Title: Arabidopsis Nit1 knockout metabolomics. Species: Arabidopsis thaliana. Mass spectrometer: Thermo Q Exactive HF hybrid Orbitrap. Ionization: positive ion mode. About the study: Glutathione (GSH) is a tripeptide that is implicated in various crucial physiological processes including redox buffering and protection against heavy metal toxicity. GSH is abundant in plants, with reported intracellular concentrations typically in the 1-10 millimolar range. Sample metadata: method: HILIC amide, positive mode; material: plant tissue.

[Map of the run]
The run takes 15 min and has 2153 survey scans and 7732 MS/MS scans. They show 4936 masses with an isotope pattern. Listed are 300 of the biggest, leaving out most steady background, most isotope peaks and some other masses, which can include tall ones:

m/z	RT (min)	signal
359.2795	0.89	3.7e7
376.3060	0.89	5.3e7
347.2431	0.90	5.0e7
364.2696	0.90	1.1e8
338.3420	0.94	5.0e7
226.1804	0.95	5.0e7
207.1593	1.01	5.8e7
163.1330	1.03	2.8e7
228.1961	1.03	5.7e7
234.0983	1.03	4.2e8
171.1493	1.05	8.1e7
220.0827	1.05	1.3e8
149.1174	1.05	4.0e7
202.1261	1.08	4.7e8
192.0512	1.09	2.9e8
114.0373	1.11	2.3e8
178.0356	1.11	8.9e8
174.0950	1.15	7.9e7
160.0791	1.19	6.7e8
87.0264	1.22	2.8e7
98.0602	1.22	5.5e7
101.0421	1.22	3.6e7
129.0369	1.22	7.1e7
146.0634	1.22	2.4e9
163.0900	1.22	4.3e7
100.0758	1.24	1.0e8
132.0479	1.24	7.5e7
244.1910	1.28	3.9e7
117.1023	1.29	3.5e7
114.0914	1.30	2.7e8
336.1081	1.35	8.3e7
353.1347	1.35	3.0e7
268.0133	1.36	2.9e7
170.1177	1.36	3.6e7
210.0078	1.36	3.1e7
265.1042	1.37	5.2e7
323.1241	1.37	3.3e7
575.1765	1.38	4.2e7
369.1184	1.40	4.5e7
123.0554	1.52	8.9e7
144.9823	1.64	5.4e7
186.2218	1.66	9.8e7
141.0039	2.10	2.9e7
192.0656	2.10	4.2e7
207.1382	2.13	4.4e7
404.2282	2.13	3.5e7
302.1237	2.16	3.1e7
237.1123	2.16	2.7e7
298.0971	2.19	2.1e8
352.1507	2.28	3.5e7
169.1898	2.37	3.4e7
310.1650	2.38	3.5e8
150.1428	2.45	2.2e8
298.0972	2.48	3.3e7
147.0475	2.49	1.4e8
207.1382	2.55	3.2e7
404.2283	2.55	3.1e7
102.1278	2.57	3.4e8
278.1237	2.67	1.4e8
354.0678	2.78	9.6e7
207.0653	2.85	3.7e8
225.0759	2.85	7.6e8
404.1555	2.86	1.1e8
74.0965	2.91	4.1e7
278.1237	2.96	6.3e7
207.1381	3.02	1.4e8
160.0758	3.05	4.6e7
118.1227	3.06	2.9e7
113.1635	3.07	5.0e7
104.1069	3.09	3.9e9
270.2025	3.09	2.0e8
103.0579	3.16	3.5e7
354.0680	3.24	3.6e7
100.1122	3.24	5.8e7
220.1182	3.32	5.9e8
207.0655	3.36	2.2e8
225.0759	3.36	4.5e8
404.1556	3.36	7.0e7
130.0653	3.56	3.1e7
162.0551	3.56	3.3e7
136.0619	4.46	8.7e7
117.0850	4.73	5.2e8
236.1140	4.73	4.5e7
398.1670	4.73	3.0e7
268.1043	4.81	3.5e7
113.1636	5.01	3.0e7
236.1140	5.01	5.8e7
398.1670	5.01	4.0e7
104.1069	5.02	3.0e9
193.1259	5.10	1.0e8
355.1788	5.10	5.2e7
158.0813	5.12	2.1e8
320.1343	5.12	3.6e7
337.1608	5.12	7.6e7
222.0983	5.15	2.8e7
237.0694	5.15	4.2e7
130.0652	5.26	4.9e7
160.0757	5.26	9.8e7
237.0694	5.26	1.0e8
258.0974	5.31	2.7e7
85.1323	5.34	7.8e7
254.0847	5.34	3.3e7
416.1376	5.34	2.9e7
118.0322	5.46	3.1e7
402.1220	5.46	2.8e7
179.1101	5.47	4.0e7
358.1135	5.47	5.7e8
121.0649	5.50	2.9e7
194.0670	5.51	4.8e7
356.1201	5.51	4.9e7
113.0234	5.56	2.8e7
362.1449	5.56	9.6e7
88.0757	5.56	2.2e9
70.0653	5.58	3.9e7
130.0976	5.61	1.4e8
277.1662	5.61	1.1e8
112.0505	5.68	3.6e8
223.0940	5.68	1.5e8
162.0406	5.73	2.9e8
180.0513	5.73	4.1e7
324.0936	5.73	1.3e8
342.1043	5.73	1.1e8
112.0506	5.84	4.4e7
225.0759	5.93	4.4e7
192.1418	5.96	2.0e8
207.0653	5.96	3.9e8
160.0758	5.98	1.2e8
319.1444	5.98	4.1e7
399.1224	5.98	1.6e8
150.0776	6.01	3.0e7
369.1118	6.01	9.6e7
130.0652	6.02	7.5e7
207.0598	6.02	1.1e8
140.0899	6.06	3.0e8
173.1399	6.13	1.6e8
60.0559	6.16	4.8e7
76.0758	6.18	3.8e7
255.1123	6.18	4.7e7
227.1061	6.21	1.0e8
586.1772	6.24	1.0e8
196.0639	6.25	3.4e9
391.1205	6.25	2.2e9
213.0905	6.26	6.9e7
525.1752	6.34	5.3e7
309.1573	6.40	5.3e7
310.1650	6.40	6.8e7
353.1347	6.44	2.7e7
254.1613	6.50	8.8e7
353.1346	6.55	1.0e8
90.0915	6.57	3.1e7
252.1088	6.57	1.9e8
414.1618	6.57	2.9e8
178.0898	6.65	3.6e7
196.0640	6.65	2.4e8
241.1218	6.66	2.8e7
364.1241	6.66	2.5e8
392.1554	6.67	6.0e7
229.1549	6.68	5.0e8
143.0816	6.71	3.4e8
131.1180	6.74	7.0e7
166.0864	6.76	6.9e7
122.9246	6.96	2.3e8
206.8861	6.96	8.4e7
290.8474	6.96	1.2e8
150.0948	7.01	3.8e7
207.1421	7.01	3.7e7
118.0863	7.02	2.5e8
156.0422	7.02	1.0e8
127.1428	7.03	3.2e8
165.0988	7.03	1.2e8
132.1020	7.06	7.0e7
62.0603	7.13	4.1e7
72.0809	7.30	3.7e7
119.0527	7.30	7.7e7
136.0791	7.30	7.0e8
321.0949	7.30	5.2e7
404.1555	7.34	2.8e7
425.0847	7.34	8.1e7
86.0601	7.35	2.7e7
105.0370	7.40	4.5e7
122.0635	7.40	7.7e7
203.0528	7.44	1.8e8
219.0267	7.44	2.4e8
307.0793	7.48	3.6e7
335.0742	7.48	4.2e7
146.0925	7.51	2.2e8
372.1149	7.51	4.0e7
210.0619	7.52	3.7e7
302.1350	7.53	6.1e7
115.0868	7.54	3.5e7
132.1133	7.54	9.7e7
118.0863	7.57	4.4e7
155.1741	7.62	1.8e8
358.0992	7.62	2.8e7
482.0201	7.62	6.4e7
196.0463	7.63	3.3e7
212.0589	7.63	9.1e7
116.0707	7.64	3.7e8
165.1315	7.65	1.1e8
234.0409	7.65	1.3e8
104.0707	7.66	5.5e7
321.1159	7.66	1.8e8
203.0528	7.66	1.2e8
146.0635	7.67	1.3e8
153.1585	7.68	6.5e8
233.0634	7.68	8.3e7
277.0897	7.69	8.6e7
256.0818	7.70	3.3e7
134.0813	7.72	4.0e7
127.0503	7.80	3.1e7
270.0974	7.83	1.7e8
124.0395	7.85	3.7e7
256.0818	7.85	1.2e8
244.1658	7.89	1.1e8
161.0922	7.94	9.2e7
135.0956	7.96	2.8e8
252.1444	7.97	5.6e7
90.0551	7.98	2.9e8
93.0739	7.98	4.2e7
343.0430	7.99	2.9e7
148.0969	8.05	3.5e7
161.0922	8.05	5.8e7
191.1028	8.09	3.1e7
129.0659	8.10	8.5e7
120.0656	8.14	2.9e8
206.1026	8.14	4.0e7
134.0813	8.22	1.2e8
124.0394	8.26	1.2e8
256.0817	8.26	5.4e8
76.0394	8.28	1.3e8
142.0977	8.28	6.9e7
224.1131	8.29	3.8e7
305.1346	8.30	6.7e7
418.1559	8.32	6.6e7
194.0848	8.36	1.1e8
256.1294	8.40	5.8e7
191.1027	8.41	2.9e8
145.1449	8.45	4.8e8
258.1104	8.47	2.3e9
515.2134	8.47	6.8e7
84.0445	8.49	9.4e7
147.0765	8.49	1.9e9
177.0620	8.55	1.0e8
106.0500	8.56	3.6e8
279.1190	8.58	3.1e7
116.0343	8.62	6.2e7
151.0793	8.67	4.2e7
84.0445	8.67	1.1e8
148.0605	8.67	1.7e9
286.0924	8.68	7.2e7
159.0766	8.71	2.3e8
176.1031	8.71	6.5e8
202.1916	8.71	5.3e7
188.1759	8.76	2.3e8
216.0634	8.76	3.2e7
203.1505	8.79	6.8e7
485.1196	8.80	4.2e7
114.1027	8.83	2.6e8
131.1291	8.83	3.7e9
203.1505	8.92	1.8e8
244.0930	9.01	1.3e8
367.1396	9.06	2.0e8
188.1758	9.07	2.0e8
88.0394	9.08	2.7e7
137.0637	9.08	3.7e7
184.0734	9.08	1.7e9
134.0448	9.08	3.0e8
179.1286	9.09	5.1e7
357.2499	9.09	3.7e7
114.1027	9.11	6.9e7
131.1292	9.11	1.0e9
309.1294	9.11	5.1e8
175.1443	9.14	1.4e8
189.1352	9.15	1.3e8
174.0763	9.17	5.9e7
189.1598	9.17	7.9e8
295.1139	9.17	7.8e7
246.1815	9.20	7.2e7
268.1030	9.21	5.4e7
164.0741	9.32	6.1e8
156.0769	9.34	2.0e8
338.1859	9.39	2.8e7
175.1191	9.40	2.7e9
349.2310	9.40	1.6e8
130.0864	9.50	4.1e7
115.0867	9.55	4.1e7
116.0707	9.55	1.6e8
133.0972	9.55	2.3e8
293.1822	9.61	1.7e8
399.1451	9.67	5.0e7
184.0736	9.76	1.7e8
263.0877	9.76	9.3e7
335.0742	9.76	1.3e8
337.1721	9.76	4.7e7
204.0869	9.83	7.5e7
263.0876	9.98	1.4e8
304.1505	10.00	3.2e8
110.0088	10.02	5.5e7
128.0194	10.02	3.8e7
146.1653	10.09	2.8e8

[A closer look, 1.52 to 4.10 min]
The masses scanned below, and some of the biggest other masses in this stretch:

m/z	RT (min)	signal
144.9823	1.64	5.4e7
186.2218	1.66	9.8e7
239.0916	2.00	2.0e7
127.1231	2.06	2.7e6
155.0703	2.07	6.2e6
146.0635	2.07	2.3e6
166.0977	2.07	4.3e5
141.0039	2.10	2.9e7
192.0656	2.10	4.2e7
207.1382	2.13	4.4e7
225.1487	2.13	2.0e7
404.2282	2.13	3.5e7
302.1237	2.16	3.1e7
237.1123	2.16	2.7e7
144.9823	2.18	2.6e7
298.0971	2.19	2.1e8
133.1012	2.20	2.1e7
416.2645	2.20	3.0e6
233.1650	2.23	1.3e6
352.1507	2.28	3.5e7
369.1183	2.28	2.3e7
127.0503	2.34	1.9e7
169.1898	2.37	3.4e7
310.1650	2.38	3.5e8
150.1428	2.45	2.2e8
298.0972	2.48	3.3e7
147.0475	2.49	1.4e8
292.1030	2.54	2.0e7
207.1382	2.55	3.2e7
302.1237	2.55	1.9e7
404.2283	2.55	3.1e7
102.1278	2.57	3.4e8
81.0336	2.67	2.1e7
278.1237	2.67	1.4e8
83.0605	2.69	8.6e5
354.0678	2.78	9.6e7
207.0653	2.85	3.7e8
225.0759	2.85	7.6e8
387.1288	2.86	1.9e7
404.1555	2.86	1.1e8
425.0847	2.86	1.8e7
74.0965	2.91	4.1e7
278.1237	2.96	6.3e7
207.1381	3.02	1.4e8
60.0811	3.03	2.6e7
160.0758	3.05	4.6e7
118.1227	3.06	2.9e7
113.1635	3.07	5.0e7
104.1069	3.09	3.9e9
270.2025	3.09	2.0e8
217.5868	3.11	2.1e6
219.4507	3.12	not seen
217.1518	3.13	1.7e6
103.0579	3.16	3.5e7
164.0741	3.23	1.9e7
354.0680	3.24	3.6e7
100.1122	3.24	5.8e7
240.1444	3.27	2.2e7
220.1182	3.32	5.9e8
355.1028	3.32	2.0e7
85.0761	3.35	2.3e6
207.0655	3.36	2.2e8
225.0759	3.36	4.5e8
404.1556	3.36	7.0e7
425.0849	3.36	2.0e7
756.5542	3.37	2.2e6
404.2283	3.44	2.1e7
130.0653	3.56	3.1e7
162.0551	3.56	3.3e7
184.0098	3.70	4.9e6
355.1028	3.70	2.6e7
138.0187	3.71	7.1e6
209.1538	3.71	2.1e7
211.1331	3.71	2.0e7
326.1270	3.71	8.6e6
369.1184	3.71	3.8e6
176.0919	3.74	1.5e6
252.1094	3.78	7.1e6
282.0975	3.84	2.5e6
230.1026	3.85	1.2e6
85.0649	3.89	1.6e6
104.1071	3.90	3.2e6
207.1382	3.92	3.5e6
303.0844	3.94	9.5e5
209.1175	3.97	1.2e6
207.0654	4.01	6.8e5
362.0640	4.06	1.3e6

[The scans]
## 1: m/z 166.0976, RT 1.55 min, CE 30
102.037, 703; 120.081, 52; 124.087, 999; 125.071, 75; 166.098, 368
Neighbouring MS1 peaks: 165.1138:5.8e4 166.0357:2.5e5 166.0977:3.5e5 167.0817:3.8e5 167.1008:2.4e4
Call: Likely formula C8H11N3O ([M+H]+, ion C8H12N3O+). Estimated probability 0.94.
Peaks:
- m/z 166.098 precursor
- m/z 125.071 C6H9N2O+ loss of C2H3N
- m/z 124.087 C6H10N3+ loss of C2H2O

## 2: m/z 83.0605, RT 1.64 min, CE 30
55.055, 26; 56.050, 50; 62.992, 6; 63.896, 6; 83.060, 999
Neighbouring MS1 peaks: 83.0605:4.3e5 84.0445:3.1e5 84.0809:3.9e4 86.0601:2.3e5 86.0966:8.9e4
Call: Likely formula C4H6N2 ([M+H]+, ion C4H7N2+). Estimated probability 0.90.
Peaks:
- m/z 83.060 precursor
- m/z 56.050 C3H6N+ loss of HCN
Candidates for C4H6N2 [M+H]+, with the chance of each:
- 34% Fomepizole, Cc1cn[nH]c1
- 5% 4-methylimidazole, Cc1cnc[nH]1
- 5% 1-Methylimidazole, Cn1ccnc1
- 56% other

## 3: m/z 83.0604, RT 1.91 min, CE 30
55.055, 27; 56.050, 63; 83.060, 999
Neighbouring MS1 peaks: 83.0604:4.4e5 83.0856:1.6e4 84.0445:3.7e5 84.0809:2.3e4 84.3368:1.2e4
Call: Likely formula C4H6N2 ([M+H]+, ion C4H7N2+). Estimated probability 0.93.
Peaks:
- m/z 83.060 precursor
- m/z 56.050 C3H6N+ loss of HCN
Candidates for C4H6N2 [M+H]+, with the chance of each:
- 9% Fomepizole, Cc1cn[nH]c1
- 5% 4-methylimidazole, Cc1cnc[nH]1
- 4% N-methylpyrazole, Cn1cccn1
- 3% 5-methyl-1H-pyrazole, Cc1ccn[nH]1
- 3% 1-Methylimidazole, Cn1ccnc1
- 76% other

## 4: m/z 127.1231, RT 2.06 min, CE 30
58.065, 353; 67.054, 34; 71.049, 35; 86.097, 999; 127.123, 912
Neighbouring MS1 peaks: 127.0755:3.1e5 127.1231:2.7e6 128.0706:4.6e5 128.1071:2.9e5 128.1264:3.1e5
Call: Ion formula C7H15N2+; adduct and structure open. Estimated probability 1.00.
Peaks:
- m/z 127.123 precursor
- m/z 86.097 C5H12N+ loss of C2H3N
- m/z 58.065 C3H8N+ loss of C4H7N

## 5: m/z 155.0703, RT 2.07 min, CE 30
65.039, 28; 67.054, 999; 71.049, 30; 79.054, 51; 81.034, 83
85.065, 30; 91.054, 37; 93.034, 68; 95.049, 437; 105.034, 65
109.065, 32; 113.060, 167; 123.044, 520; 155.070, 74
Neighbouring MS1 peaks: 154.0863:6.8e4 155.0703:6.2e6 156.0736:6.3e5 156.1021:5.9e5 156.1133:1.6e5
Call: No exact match. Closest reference: Vanylglycol, COc1cc(C(O)CO)ccc1O ([M+H-H2O]+ 167.0703), shifted by -12.0000 (-C). That gives C8H11O3+. The formula is firmer than the structure.
Peaks:
- m/z 155.070 precursor
- m/z 123.044 C7H7O2+ loss of CH4O
- m/z 113.060 C6H9O2+ loss of C2H2O
- m/z 109.065 C7H9O+ loss of CH2O2
- m/z 95.049 C6H7O+ loss of C2H4O2
- m/z 93.034 C6H5O+ loss of C2H6O2
- m/z 91.054 C7H7+ loss of CH2O2 + H2O
- m/z 81.034 C5H5O+ loss of C3H6O2
- m/z 79.054 C6H7+ loss of C2H4O3
- m/z 67.054 C5H7+ loss of C3H4O3
- m/z 65.039 C5H5+ loss of C3H6O3

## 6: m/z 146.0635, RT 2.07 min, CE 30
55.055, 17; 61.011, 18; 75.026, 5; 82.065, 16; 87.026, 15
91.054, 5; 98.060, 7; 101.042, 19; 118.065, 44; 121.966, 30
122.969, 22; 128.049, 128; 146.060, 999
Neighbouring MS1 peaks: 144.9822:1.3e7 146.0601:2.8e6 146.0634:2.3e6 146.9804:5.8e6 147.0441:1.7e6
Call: Low-mass fragments fit 98.060 C5H8NO+, 82.065 C5H8N+, 55.055 C4H7+. No formula scored well. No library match. The spectrum may be mixed.

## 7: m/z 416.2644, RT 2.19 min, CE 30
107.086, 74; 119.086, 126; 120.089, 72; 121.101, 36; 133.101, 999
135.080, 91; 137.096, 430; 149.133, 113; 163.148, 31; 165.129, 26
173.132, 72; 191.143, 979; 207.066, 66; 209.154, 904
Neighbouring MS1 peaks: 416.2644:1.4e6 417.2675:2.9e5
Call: Likely formula C21H34O7 ([M+NH4]+, ion C21H38NO7+). Estimated probability 0.73.
Peaks:
- m/z 209.154 C13H21O2+
- m/z 207.066 C11H11O4+
- m/z 191.143 C13H19O+
- m/z 173.132 C13H17+
- m/z 149.133 C11H17+
- m/z 137.096 C9H13O+
- m/z 135.080 C9H11O+
- m/z 133.101 C10H13+
- m/z 119.086 C9H11+
- m/z 107.086 C8H11+

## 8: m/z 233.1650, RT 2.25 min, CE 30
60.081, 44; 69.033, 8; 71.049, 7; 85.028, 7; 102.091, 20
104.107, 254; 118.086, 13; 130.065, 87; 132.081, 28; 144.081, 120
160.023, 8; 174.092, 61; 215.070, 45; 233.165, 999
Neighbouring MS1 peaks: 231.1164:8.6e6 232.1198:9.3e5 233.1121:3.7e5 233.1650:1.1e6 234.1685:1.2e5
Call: Ion formula probably C14H21N2O+. Estimated probability 0.85.
Peaks:
- m/z 233.165 precursor
- m/z 174.092 C11H12NO+ loss of C3H9N
- m/z 144.081 C10H10N+ loss of C4H11NO
- m/z 132.081 C9H10N+ loss of C5H11NO
- m/z 130.065 C9H8N+ loss of C5H13NO
- m/z 104.107 C5H14NO+ loss of C9H7N
- m/z 102.091 C5H12NO+ loss of C9H9N
- m/z 60.081 C3H10N+ loss of C11H11NO

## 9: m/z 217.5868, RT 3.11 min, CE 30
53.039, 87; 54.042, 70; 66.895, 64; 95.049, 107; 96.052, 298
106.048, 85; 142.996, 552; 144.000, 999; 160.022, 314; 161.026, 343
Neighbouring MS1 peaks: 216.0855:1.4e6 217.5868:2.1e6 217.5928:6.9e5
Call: No formula scored well. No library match.

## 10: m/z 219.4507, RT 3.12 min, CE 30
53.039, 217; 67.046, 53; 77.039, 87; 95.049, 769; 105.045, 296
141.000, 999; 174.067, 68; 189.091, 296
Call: No formula scored well. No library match.

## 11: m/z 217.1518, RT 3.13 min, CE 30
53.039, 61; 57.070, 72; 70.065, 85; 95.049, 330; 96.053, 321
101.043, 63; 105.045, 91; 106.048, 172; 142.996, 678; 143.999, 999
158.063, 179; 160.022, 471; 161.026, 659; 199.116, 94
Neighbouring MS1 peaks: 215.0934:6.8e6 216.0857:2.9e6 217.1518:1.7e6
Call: No formula scored well. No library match.

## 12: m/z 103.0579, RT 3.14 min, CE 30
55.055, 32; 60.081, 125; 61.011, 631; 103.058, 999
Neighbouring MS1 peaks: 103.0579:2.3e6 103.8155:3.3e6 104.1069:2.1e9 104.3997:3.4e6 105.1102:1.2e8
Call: Ion formula probably C5H11S+. Estimated probability 0.66. The spectrum may be mixed.
Peaks:
- m/z 103.058 precursor
- m/z 61.011 C2H5S+ loss of C3H6
- m/z 55.055 C4H7+ loss of CH4S

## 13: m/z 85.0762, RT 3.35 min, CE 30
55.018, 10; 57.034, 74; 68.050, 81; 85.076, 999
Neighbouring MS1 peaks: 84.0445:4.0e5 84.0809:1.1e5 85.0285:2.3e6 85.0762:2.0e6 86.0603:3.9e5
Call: Likely formula C4H8N2 ([M+H]+, ion C4H9N2+). The spectrum may be mixed.

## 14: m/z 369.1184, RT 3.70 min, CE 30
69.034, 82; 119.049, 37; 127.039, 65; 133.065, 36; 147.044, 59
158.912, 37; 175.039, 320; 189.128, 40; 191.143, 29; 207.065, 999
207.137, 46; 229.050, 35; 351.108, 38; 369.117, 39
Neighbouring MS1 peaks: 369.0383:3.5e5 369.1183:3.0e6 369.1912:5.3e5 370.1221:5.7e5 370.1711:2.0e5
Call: [M+H-H2O]+ of C17H22O10; a weak lead is Sinapoylhexoside, COc1cc(C=CC(=O)OC2OC(CO)C(O)C(O)C2O)cc(OC)c1O or something close to it. Estimated probability 0.65.
Peaks:
- m/z 369.117 precursor
- m/z 207.137 C13H19O2+ loss of C4H2O7
- m/z 207.065 C11H11O4+ loss of C6H10O5
- m/z 189.128 C13H17O+ loss of C4H4O8
- m/z 175.039 C10H7O3+ loss of C7H14O6
- m/z 147.044 C9H7O2+
- m/z 127.039 C6H7O3+
- m/z 69.034 C4H5O+
Candidates for C17H22O10 [M+H-H2O]+, with the chance of each:
- 28% Sinapoylhexoside, COc1cc(C=CC(=O)OC2OC(CO)C(O)C(O)C2O)cc(OC)c1O
- 7% COc1cc(C=CC(=O)OC(C=O)C(O)C(O)C(O)CO)cc(OC)c1O
- 3% COc1cc(C=CC(=O)OC2C(O)OC(CO)C(O)C2O)cc(OC)c1O (in silico)
- 62% other

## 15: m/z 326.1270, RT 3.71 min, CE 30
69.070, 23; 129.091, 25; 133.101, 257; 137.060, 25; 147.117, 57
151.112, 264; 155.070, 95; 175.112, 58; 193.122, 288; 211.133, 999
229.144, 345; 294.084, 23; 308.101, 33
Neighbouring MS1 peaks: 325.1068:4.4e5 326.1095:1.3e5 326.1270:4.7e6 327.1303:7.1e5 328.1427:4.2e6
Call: Likely formula C12H20O7S ([M+NH4]+, ion C12H24NO7S+). Some main peaks are unassigned, so the spectrum may be mixed.

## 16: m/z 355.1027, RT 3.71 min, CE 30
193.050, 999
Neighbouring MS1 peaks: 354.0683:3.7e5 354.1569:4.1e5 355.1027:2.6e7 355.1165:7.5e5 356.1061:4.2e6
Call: Likely formula C16H18O9 ([M+H]+, ion C16H19O9+). Estimated probability 0.99.
Peaks:
- m/z 193.050 C10H9O4+ loss of C6H10O5

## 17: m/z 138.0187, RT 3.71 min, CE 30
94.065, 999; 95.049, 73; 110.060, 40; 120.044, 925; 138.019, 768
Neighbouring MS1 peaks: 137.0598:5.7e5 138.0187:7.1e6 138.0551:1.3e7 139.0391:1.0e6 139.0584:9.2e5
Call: No formula scored well. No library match. The spectrum may be mixed.

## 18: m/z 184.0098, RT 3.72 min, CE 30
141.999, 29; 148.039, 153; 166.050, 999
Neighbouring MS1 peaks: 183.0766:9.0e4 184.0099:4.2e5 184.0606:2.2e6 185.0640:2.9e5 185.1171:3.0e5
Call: Ion formula probably C4H10NO3S2+. This spectrum alone may not be enough to confirm it. Some main peaks are unassigned, so the spectrum may be mixed. The spectrum may be mixed.

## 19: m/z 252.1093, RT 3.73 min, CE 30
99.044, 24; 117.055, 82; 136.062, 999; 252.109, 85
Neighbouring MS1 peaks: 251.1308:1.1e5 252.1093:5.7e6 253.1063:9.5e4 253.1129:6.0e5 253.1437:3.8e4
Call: [M+H]+ of C10H13N5O3; best candidate, uncertain: Deoxyadenosine, Nc1ncnc2c1ncn2C1CC(O)C(CO)O1. Estimated probability 0.56.
Peaks:
- m/z 252.109 precursor
- m/z 136.062 C5H6N5+ loss of C5H8O3
- m/z 117.055 C5H9O3+ loss of C5H5N5
Candidates for C10H13N5O3 [M+H]+, with the chance of each:
- 56% Deoxyadenosine, Nc1ncnc2c1ncn2C1CC(O)C(CO)O1
- 5% 5'-deoxyadenosine, CC1OC(n2cnc3c(N)ncnc32)C(O)C1O
- 39% other

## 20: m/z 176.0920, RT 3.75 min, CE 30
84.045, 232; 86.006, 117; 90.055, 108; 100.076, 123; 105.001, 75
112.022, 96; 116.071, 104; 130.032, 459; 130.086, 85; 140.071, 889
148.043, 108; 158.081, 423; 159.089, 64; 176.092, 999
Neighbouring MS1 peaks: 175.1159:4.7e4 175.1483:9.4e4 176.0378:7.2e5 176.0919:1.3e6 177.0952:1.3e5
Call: Likely formula C7H13NO4 ([M+H]+, ion C7H14NO4+). Estimated probability 0.83.
Peaks:
- m/z 176.092 precursor
- m/z 158.081 C7H12NO3+ loss of H2O
- m/z 140.071 C7H10NO2+ loss of 2 H2O
- m/z 130.086 C6H12NO2+ loss of CH2O2
- m/z 116.071 C5H10NO2+ loss of C2H4O2
- m/z 100.076 C5H10NO+ loss of C2H4O3
- m/z 90.055 C3H8NO2+ loss of C4H6O2
- m/z 84.045 C4H6NO+ loss of C3H8O3

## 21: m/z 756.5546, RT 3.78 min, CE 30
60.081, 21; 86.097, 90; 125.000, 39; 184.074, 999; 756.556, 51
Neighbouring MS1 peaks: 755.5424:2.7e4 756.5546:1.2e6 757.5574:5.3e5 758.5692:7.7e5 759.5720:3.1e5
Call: Likely formula C42H78NO8P ([M+H]+, ion C42H79NO8P+). Estimated probability 0.93. Likely class: Glycerophospholipids.
Peaks:
- m/z 756.556 precursor
- m/z 184.074 C5H15NO4P+
- m/z 86.097 C5H12N+

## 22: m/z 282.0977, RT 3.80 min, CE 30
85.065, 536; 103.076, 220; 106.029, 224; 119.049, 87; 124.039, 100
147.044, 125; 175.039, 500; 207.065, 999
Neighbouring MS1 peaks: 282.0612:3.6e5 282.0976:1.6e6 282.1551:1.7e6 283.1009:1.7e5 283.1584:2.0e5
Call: [M+H]+ of C13H15NO6; a weak lead is COc1cc(C=CC(=O)NCC(=O)O)cc(OC)c1O or something close to it. Estimated probability 0.51. The spectrum may be mixed.
Peaks:
- m/z 207.065 C11H11O4+ loss of C2H5NO2
- m/z 175.039 C10H7O3+ loss of C3H9NO3
- m/z 147.044 C9H7O2+ loss of C4H9NO4
- m/z 124.039 C6H6NO2+ loss of C7H10O4
- m/z 119.049 C8H7O+ loss of C5H9NO5
- m/z 106.029 C6H4NO+ loss of C7H12O5
- m/z 103.076 C5H11O2+ loss of C8H5NO4
- m/z 85.065 C5H9O+ loss of C8H7NO5
Candidates for C13H15NO6 [M+H]+, with the chance of each:
- 41% COc1cc(C=CC(=O)NCC(=O)O)cc(OC)c1O
- 7% COc1cc(C=CC(=O)O)cc(OC)c1OC(=O)CN (in silico)
- 52% other

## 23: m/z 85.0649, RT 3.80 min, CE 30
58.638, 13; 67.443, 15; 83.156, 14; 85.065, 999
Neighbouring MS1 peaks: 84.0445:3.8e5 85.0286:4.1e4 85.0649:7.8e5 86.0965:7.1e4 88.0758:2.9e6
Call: Ion formula C5H9O+; adduct and structure open. This scan alone may not settle the call.

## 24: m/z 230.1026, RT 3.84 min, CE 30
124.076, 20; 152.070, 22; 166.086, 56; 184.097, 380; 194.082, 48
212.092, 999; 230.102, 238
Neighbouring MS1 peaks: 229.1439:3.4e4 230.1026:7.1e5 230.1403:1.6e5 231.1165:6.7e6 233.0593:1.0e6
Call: Likely 1-(4-carboxybutanoyl)pyrrolidine-2-carboxylic acid, O=C(O)CCCC(=O)N1CCCC1C(=O)O (C10H15NO5, [M+H]+). Estimated probability 0.70. Likely class: Carboxylic acids and derivatives.
Peaks:
- m/z 230.102 precursor
- m/z 212.092 C10H14NO4+ loss of H2O
- m/z 194.082 C10H12NO3+ loss of 2 H2O
- m/z 184.097 C9H14NO3+ loss of CH2O2
- m/z 166.086 C9H12NO2+ loss of CH2O2 + H2O
Candidates for C10H15NO5 [M+H]+, with the chance of each:
- 70% 1-(4-carboxybutanoyl)pyrrolidine-2-carboxylic acid, O=C(O)CCCC(=O)N1CCCC1C(=O)O
- 3% 1-[(3R)-3-carboxybutanoyl]pyrrolidine-2-carboxylic acid, CC(CC(=O)N1CCCC1C(=O)O)C(=O)O
- 27% other

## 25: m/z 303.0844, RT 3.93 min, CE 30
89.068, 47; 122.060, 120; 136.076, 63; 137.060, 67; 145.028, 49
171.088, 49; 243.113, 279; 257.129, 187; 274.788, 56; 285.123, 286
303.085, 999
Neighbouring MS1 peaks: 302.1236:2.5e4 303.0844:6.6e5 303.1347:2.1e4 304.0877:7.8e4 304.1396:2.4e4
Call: Ion formula C11H20KO7+; adduct and structure open. This ion alone may not settle the call.

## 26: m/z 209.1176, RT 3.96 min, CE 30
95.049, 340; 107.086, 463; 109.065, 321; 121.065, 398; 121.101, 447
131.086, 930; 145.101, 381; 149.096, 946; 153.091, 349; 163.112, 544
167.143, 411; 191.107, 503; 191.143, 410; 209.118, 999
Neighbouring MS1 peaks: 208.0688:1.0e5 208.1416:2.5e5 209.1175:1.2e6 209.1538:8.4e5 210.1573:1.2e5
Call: Ion formula C12H17O3+; adduct and structure open. Estimated probability 1.00.
Peaks:
- m/z 209.118 precursor
- m/z 191.107 C12H15O2+ loss of H2O
- m/z 163.112 C11H15O+ loss of CH2O2
- m/z 153.091 C9H13O2+ loss of C3H4O
- m/z 149.096 C10H13O+ loss of C2H4O2
- m/z 145.101 C11H13+ loss of CH2O2 + H2O
- m/z 131.086 C10H11+ loss of C2H6O3
- m/z 121.101 C9H13+ loss of C3H4O3
- m/z 121.065 C8H9O+ loss of C4H8O2
- m/z 109.065 C7H9O+ loss of C5H8O2
- m/z 107.086 C8H11+ loss of C4H6O3
- m/z 95.049 C6H7O+ loss of C6H10O2

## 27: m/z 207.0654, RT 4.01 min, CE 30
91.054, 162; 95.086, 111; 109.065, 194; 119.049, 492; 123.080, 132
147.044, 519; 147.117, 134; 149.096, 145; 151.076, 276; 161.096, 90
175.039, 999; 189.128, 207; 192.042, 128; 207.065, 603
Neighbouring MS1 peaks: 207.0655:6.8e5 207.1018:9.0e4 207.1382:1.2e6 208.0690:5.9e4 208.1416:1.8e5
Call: Likely Sinapic acid, COc1cc(C=CC(=O)O)cc(OC)c1O (C11H12O5, [M+H-H2O]+). Estimated probability 0.77. Likely class: Cinnamic acids and derivatives. The spectrum may be mixed.
Peaks:
- m/z 207.065 precursor
- m/z 192.042 C10H8O4+•
- m/z 175.039 C10H7O3+ loss of CH4O
- m/z 151.076 C9H11O2+ loss of C2O2
- m/z 147.044 C9H7O2+ coumaroyl acylium
- m/z 123.080 C8H11O+ loss of C3O3
- m/z 119.049 C8H7O+ loss of C3H4O3
- m/z 109.065 C7H9O+ loss of C4H2O3
- m/z 91.054 C7H7+ benzyl/tropylium
Candidates for C11H12O5 [M+H-H2O]+, with the chance of each:
- 77% Sinapic acid, COc1cc(C=CC(=O)O)cc(OC)c1O
- 23% other

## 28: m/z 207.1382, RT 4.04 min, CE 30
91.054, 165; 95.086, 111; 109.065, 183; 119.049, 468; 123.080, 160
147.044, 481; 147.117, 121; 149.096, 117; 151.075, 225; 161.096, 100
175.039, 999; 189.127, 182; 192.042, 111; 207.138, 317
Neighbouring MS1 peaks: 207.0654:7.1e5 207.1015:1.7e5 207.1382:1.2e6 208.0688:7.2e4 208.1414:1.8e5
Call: Ion formula C13H19O2+; adduct and structure open. Estimated probability 0.98.
Peaks:
- m/z 207.138 precursor
- m/z 189.127 C13H17O+ loss of H2O
- m/z 161.096 C11H13O+ loss of C2H6O
- m/z 151.075 C9H11O2+ loss of C4H8
- m/z 149.096 C10H13O+ loss of C3H6O
- m/z 147.117 C11H15+ loss of C2H4O2
- m/z 123.080 C8H11O+ loss of C5H8O
- m/z 119.049 C8H7O+ loss of C5H12O
- m/z 109.065 C7H9O+ loss of C6H10O
- m/z 95.086 C7H11+ loss of C6H8O2
- m/z 91.054 C7H7+ loss of C6H12O2
Candidates for C13H18O2 [M+H]+, with the chance of each:
- 8% 3,5,5-trimethyl-4-[(E)-3-oxobut-1-enyl]cyclohex-2-en-1-one, CC(=O)C=CC1C(C)=CC(=O)CC1(C)C
- 3% 4-Oxo-b-ionone, CC(=O)C=CC1=C(C)C(=O)CCC1(C)C
- 89% other

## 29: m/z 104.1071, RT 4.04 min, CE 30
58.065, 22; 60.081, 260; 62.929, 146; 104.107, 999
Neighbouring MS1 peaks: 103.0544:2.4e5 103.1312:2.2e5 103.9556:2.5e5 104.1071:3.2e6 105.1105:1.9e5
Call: Likely Choline, C[N+](C)(C)CCO (C5H14NO, [M]+). Estimated probability 0.81. Likely class: Organonitrogen compounds.
Peaks:
- m/z 104.107 precursor
- m/z 60.081 C3H10N+ protonated trimethylamine
- m/z 58.065 C3H8N+ dimethyliminium
Candidates for C5H14NO [M]+, with the chance of each:
- 81% Choline, C[N+](C)(C)CCO
- 19% other

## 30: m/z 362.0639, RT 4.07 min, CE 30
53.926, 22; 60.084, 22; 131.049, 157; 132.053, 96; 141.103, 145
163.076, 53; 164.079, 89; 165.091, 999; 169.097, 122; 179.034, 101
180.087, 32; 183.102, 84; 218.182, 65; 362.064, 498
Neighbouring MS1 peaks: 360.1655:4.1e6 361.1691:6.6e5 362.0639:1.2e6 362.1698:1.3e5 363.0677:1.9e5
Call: Low-mass fragments fit 169.097 C8H13N2O2+, 165.091 C10H13O2+, 141.103 C7H13N2O+. No formula scored well. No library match.

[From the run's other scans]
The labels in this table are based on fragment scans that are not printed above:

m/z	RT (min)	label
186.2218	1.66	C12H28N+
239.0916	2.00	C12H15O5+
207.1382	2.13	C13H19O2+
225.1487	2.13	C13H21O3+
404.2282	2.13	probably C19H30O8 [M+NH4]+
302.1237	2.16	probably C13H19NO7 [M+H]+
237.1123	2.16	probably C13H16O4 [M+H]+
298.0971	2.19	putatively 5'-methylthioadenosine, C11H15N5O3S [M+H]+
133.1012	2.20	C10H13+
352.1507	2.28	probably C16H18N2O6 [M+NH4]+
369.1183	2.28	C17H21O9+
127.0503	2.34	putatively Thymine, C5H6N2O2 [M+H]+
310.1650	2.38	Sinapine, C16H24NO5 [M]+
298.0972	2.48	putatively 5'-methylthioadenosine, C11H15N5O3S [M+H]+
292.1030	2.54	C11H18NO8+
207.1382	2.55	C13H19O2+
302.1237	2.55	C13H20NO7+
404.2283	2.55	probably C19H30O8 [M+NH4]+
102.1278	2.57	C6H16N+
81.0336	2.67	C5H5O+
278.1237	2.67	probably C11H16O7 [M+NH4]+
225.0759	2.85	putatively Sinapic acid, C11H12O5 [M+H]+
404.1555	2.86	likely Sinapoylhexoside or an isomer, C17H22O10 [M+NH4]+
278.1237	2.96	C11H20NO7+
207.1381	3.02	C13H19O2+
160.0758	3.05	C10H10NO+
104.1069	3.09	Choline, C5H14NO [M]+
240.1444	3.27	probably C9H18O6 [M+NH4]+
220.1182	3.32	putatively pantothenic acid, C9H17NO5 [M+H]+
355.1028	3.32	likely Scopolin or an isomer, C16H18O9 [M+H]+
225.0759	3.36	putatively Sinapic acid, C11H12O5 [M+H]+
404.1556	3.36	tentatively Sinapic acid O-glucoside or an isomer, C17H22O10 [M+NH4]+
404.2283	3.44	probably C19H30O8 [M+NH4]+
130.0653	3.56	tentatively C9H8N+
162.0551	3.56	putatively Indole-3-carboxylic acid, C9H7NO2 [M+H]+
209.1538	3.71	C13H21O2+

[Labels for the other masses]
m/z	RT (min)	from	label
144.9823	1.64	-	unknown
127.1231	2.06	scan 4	C7H15N2+
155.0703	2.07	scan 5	C8H11O3+
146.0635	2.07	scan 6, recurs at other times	unknown (perhaps background, or a peak's tail)
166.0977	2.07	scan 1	probably C8H11N3O [M+H]+
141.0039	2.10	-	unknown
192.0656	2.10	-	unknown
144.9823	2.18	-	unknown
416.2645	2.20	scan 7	probably C21H34O7 [M+NH4]+
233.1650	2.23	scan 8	tentatively C14H21N2O+
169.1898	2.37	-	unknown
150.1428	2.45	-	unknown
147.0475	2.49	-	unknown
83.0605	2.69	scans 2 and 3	probably C4H6N2 [M+H]+
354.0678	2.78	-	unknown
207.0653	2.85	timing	probably [M+H-H2O]+ of the molecule that gives 225.0759 (putatively Sinapic acid)
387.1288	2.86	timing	probably [M+H]+ of the molecule that gives 404.1555 (likely Sinapoylhexoside or an isomer)
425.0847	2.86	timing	probably [M+K]+ of the molecule that gives 404.1555 (likely Sinapoylhexoside or an isomer)
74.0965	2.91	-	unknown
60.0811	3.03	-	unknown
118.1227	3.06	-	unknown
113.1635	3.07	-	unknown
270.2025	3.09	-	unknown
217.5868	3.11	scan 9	unknown
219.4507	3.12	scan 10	unknown
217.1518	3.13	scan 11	unknown
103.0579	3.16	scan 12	tentatively C5H11S+ (the spectrum may be mixed)
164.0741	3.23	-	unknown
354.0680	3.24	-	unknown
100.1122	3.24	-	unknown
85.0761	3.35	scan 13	probably C4H8N2 [M+H]+ (the spectrum may be mixed)
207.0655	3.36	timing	probably [M+H-H2O]+ of the molecule that gives 225.0759 (putatively Sinapic acid)
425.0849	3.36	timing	probably [M+K]+ of the molecule that gives 404.1556 (tentatively Sinapic acid O-glucoside or an isomer)
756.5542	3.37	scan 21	probably C42H78NO8P [M+H]+
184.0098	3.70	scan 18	tentatively C4H10NO3S2+ (the spectrum may be mixed)
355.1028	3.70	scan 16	probably C16H18O9 [M+H]+
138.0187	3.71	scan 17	unknown
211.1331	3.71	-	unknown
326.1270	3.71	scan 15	probably C12H20O7S [M+NH4]+ (the spectrum may be mixed)
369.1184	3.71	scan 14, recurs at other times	tentatively Sinapoylhexoside or an isomer, C17H22O10 [M+H-H2O]+ (perhaps background, or a peak's tail)
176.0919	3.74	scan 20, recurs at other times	probably C7H13NO4 [M+H]+ (perhaps background, or a peak's tail)
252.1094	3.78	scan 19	tentatively Deoxyadenosine, C10H13N5O3 [M+H]+
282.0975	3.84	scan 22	tentatively COc1cc(C=CC(=O)NCC(=O)O)cc(OC)c1O or an isomer, C13H15NO6 [M+H]+ (the spectrum may be mixed)
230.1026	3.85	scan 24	likely 1-(4-carboxybutanoyl)pyrrolidine-2-carboxylic acid, C10H15NO5 [M+H]+
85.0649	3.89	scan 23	probably C5H9O+
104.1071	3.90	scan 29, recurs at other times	likely Choline, C5H14NO [M]+ (perhaps background, or a peak's tail)
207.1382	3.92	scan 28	C13H19O2+
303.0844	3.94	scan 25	probably C11H20KO7+
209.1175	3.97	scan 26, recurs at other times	C12H17O3+ (perhaps background, or a peak's tail)
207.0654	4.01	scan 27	likely Sinapic acid, C11H12O5 [M+H-H2O]+ (the spectrum may be mixed)
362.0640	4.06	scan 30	unknown

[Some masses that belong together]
- At 2.85 min, 2 masses probably come from one molecule, putatively Sinapic acid (C11H12O5): 225.0759 [M+H]+ and 207.0653 [M+H-H2O]+.
- At 2.86 min, 3 masses probably come from one molecule, likely Sinapoylhexoside or an isomer (C17H22O10): 404.1555 [M+NH4]+, 387.1288 [M+H]+ and 425.0847 [M+K]+.
- At 3.36 min, 2 masses probably come from one molecule, putatively Sinapic acid (C11H12O5): 225.0759 [M+H]+ and 207.0655 [M+H-H2O]+.
- At 3.36 min, 2 masses probably come from one molecule, tentatively Sinapic acid O-glucoside or an isomer (C17H22O10): 404.1556 [M+NH4]+ and 425.0849 [M+K]+.